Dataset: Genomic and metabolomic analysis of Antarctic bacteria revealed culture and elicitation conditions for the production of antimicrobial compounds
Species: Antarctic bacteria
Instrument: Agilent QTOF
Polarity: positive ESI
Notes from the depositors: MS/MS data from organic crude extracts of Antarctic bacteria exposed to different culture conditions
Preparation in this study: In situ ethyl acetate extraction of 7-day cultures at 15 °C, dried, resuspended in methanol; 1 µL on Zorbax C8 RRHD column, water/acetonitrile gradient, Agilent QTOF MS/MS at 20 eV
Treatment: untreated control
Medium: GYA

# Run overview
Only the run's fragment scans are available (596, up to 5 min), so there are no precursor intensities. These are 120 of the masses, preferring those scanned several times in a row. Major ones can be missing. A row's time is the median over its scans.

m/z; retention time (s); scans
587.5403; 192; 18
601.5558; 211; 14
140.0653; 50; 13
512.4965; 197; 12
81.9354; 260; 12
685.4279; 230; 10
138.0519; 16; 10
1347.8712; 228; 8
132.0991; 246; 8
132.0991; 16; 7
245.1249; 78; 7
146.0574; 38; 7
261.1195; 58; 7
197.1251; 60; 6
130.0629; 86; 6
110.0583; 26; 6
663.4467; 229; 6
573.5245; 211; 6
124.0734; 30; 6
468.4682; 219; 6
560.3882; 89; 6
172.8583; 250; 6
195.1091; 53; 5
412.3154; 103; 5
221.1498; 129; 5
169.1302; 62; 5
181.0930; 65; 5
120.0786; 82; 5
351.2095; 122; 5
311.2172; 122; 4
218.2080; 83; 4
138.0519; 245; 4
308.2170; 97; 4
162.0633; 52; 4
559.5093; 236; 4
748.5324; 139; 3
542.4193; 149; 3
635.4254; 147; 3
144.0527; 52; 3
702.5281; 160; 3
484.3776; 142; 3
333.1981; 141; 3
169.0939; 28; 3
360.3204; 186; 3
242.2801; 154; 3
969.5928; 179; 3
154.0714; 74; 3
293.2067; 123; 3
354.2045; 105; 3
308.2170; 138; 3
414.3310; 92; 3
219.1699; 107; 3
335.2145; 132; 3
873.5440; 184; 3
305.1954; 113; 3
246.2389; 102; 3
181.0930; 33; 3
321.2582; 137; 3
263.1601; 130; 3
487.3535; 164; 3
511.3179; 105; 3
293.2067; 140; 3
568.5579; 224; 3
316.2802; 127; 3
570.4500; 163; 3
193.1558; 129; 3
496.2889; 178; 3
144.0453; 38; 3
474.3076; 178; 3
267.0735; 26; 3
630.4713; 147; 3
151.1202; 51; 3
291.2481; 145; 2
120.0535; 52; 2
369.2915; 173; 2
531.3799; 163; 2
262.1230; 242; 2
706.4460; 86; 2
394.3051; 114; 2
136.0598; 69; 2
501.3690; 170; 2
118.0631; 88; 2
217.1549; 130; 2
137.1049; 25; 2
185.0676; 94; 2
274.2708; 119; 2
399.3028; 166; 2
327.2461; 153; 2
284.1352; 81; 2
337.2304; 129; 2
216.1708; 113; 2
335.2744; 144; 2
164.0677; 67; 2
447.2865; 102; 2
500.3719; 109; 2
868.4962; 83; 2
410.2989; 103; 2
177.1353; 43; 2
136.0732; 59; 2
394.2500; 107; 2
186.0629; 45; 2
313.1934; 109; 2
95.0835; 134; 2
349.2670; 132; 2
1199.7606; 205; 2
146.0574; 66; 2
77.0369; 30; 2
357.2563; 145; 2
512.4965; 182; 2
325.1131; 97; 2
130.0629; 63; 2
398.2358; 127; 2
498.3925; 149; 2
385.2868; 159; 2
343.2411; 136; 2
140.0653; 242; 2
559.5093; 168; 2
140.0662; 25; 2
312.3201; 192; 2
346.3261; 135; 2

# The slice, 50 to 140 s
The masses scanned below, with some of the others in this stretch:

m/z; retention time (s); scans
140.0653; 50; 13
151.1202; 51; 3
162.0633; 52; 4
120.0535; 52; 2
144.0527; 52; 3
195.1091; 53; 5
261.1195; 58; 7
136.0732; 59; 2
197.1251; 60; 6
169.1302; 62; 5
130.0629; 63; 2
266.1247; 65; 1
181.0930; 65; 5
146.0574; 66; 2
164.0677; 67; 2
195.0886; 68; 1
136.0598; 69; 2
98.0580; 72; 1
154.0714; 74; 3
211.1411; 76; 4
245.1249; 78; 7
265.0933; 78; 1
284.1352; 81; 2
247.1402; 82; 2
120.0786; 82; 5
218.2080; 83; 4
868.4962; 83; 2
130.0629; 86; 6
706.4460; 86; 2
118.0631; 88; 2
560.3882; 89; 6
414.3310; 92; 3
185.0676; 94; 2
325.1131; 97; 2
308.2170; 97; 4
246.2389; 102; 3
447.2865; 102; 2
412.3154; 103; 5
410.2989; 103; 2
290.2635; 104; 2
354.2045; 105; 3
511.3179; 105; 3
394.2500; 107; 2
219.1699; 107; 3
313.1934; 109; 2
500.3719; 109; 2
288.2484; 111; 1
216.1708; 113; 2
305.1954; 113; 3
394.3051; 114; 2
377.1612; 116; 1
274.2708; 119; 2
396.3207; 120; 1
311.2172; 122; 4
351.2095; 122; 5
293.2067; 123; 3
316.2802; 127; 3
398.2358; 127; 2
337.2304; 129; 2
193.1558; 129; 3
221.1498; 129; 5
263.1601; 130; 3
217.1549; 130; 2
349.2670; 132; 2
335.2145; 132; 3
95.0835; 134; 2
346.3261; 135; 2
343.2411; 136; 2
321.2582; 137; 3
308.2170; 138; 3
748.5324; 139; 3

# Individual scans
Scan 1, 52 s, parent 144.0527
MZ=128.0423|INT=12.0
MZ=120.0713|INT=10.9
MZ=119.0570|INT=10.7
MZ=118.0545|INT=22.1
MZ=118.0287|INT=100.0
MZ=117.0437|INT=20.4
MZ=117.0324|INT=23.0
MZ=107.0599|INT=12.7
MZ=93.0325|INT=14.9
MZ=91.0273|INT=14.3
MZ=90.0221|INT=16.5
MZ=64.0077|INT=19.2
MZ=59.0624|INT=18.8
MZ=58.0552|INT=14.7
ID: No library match. No formula scored well. Neutral losses: 3 H2O to 90.0221.

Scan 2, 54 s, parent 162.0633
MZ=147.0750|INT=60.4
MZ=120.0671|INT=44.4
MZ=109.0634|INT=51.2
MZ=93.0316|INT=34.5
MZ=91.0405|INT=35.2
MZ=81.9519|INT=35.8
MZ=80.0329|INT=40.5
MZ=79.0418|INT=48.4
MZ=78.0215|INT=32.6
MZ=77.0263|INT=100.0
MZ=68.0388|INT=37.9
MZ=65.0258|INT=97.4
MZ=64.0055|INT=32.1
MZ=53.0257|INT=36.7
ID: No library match. No formula scored well.

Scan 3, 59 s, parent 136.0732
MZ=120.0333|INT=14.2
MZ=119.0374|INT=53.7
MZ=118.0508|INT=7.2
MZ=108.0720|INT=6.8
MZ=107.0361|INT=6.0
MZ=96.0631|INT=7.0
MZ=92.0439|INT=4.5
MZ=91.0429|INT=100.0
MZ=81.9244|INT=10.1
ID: Ion formula probably C6H11NNaO+. Another ion of the same compound would help confirm this. Some main peaks are unassigned, so the spectrum may be mixed.

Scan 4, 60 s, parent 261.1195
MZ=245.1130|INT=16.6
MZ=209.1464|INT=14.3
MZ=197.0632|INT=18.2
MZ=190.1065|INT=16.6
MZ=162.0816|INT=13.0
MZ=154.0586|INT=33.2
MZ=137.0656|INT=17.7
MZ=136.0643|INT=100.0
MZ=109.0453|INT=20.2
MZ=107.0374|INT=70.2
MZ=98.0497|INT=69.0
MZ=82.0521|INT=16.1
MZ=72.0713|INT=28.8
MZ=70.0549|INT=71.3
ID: Ion formula C14H17N2O3+; adduct and structure open. This scan alone may not settle the call. Some main peaks are unassigned, so the spectrum may be mixed.

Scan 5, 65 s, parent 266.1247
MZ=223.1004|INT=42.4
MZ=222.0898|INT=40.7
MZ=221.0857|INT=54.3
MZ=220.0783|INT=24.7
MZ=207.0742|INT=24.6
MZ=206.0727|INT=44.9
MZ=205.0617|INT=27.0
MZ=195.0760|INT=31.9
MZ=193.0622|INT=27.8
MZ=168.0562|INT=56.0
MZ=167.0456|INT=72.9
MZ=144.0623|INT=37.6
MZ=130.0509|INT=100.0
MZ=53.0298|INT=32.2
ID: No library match. No formula scored well.

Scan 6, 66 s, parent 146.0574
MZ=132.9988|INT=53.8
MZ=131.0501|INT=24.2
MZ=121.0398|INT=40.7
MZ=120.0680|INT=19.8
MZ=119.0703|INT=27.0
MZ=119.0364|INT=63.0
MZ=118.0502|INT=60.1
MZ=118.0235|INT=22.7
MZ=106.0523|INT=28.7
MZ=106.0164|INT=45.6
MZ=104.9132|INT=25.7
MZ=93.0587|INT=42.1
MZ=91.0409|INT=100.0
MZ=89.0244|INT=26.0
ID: Ion formula probably C7H9NNaO+. This scan alone may not settle the call.

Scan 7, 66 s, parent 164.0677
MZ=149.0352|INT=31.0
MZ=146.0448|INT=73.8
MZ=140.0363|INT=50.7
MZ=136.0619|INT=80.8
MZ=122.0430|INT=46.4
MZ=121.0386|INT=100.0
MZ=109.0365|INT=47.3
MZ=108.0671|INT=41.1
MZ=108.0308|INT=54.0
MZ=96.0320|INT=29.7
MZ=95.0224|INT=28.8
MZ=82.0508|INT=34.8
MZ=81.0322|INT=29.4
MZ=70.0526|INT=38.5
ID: Ion formula probably C7H11NNaO2+. Another ion of the same compound would help confirm this.

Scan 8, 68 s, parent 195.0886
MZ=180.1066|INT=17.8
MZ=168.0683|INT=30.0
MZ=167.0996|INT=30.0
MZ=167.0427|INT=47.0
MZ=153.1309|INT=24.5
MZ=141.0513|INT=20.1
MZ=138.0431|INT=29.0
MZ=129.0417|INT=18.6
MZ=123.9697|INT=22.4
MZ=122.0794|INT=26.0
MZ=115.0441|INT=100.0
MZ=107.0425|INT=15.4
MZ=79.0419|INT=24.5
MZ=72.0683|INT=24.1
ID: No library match. No formula scored well.

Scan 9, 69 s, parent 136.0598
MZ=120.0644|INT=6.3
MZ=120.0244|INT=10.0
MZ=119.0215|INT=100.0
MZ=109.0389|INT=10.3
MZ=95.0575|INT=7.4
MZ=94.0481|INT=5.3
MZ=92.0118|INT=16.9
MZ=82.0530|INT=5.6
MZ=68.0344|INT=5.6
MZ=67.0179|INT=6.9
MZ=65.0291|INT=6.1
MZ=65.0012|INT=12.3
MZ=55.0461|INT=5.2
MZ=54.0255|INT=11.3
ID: Ion formula probably C5H6N5+. This scan alone may not settle the call.

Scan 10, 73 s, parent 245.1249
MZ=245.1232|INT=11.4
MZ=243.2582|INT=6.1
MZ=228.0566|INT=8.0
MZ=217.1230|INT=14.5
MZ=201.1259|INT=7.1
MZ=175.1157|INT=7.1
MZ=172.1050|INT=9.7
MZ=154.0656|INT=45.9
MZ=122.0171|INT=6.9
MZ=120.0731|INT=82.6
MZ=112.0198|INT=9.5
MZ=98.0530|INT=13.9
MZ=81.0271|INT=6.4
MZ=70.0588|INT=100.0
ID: Ion formula probably C14H17N2O2+. This scan alone may not settle the call. Some main peaks are unassigned, so the spectrum may be mixed.

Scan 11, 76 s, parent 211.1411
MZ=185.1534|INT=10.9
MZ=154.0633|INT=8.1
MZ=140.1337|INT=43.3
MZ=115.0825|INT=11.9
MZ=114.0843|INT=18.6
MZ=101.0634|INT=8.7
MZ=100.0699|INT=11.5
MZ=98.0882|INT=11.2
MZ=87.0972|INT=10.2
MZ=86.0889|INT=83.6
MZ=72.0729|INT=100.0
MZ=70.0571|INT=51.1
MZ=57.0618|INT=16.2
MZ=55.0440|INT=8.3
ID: Ion formula probably C11H19N2O2+. This scan alone may not settle the call. Some main peaks are unassigned, so the spectrum may be mixed.

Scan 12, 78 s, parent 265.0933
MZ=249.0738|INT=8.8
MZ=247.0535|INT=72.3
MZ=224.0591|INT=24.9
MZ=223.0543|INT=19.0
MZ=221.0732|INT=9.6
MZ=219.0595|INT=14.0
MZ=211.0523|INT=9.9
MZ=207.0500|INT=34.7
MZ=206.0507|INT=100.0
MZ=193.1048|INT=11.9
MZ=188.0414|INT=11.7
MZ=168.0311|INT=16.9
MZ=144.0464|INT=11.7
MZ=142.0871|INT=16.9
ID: Ion formula probably C16H13N2O2+. This scan alone may not settle the call.

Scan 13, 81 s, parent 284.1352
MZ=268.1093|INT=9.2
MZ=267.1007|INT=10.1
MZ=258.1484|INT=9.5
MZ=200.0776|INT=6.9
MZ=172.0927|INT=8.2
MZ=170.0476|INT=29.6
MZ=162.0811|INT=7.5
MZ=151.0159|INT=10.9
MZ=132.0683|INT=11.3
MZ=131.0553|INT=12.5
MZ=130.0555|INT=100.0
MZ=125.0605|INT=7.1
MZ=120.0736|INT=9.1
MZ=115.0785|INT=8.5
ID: Ion formula C16H18N3O2+; adduct and structure open. This scan alone may not settle the call. Some main peaks are unassigned, so the spectrum may be mixed.

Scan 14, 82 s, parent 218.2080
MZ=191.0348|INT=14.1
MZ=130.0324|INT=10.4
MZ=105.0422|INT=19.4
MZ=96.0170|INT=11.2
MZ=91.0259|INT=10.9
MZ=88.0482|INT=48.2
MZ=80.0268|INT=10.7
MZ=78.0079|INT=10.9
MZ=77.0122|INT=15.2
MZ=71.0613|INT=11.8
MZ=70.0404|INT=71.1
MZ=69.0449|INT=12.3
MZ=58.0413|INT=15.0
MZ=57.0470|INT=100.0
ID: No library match. No formula scored well.

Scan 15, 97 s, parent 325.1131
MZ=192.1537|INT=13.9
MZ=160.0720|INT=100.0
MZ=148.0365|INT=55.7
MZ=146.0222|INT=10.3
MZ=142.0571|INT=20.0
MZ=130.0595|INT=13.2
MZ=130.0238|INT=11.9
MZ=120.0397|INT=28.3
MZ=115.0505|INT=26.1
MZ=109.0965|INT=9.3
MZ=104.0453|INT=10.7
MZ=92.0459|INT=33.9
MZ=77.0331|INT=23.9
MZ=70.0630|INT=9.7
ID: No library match. Formula candidates: C13H17N4O6+, score 0.13.

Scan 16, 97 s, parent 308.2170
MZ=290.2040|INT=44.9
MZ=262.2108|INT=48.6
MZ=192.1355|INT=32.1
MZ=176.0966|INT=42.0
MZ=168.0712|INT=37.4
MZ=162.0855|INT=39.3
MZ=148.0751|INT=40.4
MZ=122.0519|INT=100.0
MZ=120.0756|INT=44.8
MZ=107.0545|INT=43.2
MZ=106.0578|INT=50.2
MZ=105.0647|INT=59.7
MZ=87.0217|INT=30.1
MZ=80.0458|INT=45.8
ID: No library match. No formula scored well. Neutral losses: CH2O2 to 262.2108.

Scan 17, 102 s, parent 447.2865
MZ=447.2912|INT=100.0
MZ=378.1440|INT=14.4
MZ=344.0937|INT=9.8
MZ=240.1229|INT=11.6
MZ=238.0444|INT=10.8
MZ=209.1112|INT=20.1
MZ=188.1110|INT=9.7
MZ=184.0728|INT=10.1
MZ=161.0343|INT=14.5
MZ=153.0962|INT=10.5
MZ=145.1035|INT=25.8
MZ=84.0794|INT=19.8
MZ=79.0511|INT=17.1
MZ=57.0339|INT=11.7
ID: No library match. No formula scored well. Fragments with one fitting formula: 84.0794 C5H10N+, 57.0339 C3H5O+.

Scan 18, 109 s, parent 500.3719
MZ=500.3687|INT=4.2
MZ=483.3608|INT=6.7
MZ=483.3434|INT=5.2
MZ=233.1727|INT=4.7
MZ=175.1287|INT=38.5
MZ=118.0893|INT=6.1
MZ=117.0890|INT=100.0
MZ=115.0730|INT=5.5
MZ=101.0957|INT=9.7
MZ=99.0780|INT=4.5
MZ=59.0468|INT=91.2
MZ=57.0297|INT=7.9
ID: Ion formula C24H54NO9+; adduct and structure open. This scan alone may not settle the call. Some main peaks are unassigned, so the spectrum may be mixed.

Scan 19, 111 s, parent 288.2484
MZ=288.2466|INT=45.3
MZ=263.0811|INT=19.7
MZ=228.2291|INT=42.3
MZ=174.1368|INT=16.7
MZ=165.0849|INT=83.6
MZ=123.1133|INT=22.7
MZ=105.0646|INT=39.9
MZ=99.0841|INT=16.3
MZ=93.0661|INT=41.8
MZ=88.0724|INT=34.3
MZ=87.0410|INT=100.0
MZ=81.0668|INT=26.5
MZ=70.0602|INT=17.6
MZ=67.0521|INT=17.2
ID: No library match. No formula scored well. Neutral losses: C2H4O2 to 228.2291.

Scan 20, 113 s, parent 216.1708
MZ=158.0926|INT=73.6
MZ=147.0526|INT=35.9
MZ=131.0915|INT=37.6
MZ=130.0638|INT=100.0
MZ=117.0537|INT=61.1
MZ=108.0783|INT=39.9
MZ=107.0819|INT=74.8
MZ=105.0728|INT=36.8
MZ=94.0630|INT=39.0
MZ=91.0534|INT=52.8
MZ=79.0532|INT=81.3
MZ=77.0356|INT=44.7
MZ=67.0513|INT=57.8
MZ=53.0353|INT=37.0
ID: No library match. No formula scored well.

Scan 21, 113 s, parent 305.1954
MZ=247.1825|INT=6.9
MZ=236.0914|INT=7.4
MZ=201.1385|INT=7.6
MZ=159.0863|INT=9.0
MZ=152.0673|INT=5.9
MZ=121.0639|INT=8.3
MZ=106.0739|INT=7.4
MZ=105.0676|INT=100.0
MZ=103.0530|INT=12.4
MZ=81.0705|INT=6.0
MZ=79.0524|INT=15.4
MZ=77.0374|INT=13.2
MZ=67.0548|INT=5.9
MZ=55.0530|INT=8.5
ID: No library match. No formula scored well. Fragments with one fitting formula: 81.0705 C6H9+, 67.0548 C5H7+, 55.0530 C4H7+.

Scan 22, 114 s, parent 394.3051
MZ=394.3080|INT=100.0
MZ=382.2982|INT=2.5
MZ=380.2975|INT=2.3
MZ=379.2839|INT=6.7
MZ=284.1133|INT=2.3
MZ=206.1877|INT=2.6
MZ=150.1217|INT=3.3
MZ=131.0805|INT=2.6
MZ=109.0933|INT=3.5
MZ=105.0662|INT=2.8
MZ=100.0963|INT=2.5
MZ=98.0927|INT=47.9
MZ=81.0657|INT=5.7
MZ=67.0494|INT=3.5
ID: Ion formula probably C27H40NO+. This scan alone may not settle the call.

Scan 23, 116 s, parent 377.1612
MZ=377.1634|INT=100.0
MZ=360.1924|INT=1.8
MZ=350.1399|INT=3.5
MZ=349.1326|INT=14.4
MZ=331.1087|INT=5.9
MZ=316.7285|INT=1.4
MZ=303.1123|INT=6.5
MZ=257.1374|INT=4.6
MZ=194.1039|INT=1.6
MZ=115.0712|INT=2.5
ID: Ion formula probably C24H26O2P+. This scan alone may not settle the call.

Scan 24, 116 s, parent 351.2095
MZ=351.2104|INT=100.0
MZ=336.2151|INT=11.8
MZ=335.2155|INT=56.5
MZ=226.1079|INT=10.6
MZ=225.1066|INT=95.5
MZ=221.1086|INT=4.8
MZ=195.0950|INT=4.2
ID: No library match. Formula candidates: C19H31N2O2S+, score 0.09.

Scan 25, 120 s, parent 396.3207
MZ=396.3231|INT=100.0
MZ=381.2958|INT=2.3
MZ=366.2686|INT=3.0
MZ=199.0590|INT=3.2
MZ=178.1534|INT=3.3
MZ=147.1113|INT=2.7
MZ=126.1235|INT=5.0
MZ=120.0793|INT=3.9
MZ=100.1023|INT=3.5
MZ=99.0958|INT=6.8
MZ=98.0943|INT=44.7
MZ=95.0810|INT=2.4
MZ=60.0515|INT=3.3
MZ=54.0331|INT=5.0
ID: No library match. No formula scored well. Fragments with one fitting formula: 147.1113 C6H15N2O2+, 54.0331 C3H4N+.

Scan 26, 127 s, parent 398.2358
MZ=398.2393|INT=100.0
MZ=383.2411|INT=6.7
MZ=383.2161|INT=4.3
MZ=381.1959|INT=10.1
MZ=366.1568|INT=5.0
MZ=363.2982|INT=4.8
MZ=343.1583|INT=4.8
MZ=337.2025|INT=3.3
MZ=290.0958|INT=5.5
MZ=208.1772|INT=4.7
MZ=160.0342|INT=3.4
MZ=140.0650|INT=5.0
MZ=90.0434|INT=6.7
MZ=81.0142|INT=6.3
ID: Ion formula probably C21H33N3NaO3+. Another ion of the same compound would help confirm this.

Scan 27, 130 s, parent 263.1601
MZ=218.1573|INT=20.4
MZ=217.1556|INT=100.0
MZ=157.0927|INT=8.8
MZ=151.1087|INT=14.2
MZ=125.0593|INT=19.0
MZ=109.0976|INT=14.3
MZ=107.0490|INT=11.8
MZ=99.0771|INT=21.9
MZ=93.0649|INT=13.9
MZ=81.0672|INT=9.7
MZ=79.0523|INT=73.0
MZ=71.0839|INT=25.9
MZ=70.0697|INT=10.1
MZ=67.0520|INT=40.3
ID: Ion formula probably C14H24NaO3+. This spectrum alone may not be enough to confirm it.
Peaks:
- 217.1556 C13H22NaO+ (loss of CH2O2)
- 151.1087 C8H16NaO+
- 125.0593 C7H9O2+
- 107.0490 C7H7O+
- 71.0839 C5H11+

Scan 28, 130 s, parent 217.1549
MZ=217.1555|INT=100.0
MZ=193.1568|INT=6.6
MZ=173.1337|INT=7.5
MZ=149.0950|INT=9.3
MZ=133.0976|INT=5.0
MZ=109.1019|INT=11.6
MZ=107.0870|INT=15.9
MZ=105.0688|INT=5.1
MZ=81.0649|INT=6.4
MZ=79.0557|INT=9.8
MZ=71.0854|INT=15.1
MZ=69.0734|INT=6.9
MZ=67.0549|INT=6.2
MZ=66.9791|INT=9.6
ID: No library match. No formula scored well. Fragments with one fitting formula: 109.1019 C8H13+, 71.0854 C5H11+, 67.0549 C5H7+.

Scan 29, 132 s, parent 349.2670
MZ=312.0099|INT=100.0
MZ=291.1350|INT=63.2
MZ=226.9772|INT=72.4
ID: Ion formula probably C20H38NaO3+. Another ion of the same compound would help confirm this.

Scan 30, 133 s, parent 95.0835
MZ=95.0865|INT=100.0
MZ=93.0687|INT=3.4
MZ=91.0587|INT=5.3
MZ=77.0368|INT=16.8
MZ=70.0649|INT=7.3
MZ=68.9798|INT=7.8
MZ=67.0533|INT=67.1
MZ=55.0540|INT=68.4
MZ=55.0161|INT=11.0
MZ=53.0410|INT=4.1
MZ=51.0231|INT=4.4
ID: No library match. No formula scored well. Neutral losses: C2H4 to 67.0533. Fragments with one fitting formula: 55.0540 C4H7+.

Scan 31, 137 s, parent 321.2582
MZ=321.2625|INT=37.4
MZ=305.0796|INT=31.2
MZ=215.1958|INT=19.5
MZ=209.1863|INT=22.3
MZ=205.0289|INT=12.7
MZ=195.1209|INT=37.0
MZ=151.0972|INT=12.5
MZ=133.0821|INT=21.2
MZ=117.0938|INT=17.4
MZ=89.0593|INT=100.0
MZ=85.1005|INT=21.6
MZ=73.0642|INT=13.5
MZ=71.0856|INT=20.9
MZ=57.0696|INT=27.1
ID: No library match. No formula scored well. Fragments with one fitting formula: 89.0593 C4H9O2+, 85.1005 C6H13+, 71.0856 C5H11+, 57.0696 C4H9+.

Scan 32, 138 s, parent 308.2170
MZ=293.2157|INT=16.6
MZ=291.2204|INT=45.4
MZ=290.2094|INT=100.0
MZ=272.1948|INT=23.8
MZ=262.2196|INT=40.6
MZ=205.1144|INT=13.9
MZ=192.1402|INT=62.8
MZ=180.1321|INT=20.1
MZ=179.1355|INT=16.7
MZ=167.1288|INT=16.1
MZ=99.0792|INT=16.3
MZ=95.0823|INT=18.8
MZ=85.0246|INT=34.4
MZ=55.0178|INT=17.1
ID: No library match. No formula scored well. Neutral losses: 2 H2O to 272.1948. Fragments with one fitting formula: 55.0178 C3H3O+.

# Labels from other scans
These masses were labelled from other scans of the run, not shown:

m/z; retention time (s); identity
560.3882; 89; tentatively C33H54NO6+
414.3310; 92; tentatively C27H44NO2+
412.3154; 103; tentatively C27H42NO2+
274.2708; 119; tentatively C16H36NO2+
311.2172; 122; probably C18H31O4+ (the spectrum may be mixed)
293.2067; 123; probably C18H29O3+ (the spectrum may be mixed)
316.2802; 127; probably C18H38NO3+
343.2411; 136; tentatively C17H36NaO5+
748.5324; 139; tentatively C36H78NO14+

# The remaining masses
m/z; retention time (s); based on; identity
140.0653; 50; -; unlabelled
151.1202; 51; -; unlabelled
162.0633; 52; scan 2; unlabelled
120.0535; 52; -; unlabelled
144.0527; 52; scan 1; unlabelled
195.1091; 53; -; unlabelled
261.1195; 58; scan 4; probably C14H17N2O3+ (the spectrum may be mixed)
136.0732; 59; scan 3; tentatively C6H11NNaO+ (the spectrum may be mixed)
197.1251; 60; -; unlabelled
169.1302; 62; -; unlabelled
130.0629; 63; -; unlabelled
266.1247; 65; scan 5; unlabelled
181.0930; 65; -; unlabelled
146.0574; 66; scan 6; tentatively C7H9NNaO+
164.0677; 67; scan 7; tentatively C7H11NNaO2+
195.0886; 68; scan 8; unlabelled
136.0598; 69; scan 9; tentatively C5H6N5+
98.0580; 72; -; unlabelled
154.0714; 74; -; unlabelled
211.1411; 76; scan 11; tentatively C11H19N2O2+ (the spectrum may be mixed)
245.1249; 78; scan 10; tentatively C14H17N2O2+ (the spectrum may be mixed)
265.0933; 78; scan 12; tentatively C16H13N2O2+
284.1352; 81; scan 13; probably C16H18N3O2+ (the spectrum may be mixed)
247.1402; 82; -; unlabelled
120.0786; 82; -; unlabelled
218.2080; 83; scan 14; unlabelled
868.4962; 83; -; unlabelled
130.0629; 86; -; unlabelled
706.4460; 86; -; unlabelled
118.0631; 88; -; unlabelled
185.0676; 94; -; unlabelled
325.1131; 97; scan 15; unlabelled
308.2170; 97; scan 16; unlabelled
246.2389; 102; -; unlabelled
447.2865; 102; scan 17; unlabelled
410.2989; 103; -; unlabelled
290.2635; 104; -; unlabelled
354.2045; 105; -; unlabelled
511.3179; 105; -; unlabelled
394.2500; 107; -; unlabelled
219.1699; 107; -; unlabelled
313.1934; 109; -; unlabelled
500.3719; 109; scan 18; probably C24H54NO9+ (the spectrum may be mixed)
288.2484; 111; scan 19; unlabelled
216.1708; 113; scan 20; unlabelled
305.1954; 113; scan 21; unlabelled
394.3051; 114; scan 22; tentatively C27H40NO+
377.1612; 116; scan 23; tentatively C24H26O2P+
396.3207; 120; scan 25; unlabelled
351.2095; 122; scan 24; unlabelled
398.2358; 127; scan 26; tentatively C21H33N3NaO3+
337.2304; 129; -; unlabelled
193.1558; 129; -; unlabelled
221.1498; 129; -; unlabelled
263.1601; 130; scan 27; tentatively C14H24NaO3+
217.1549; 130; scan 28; unlabelled
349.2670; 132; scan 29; tentatively C20H38NaO3+
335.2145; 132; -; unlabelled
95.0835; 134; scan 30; unlabelled
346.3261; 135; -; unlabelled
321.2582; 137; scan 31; unlabelled
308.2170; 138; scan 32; unlabelled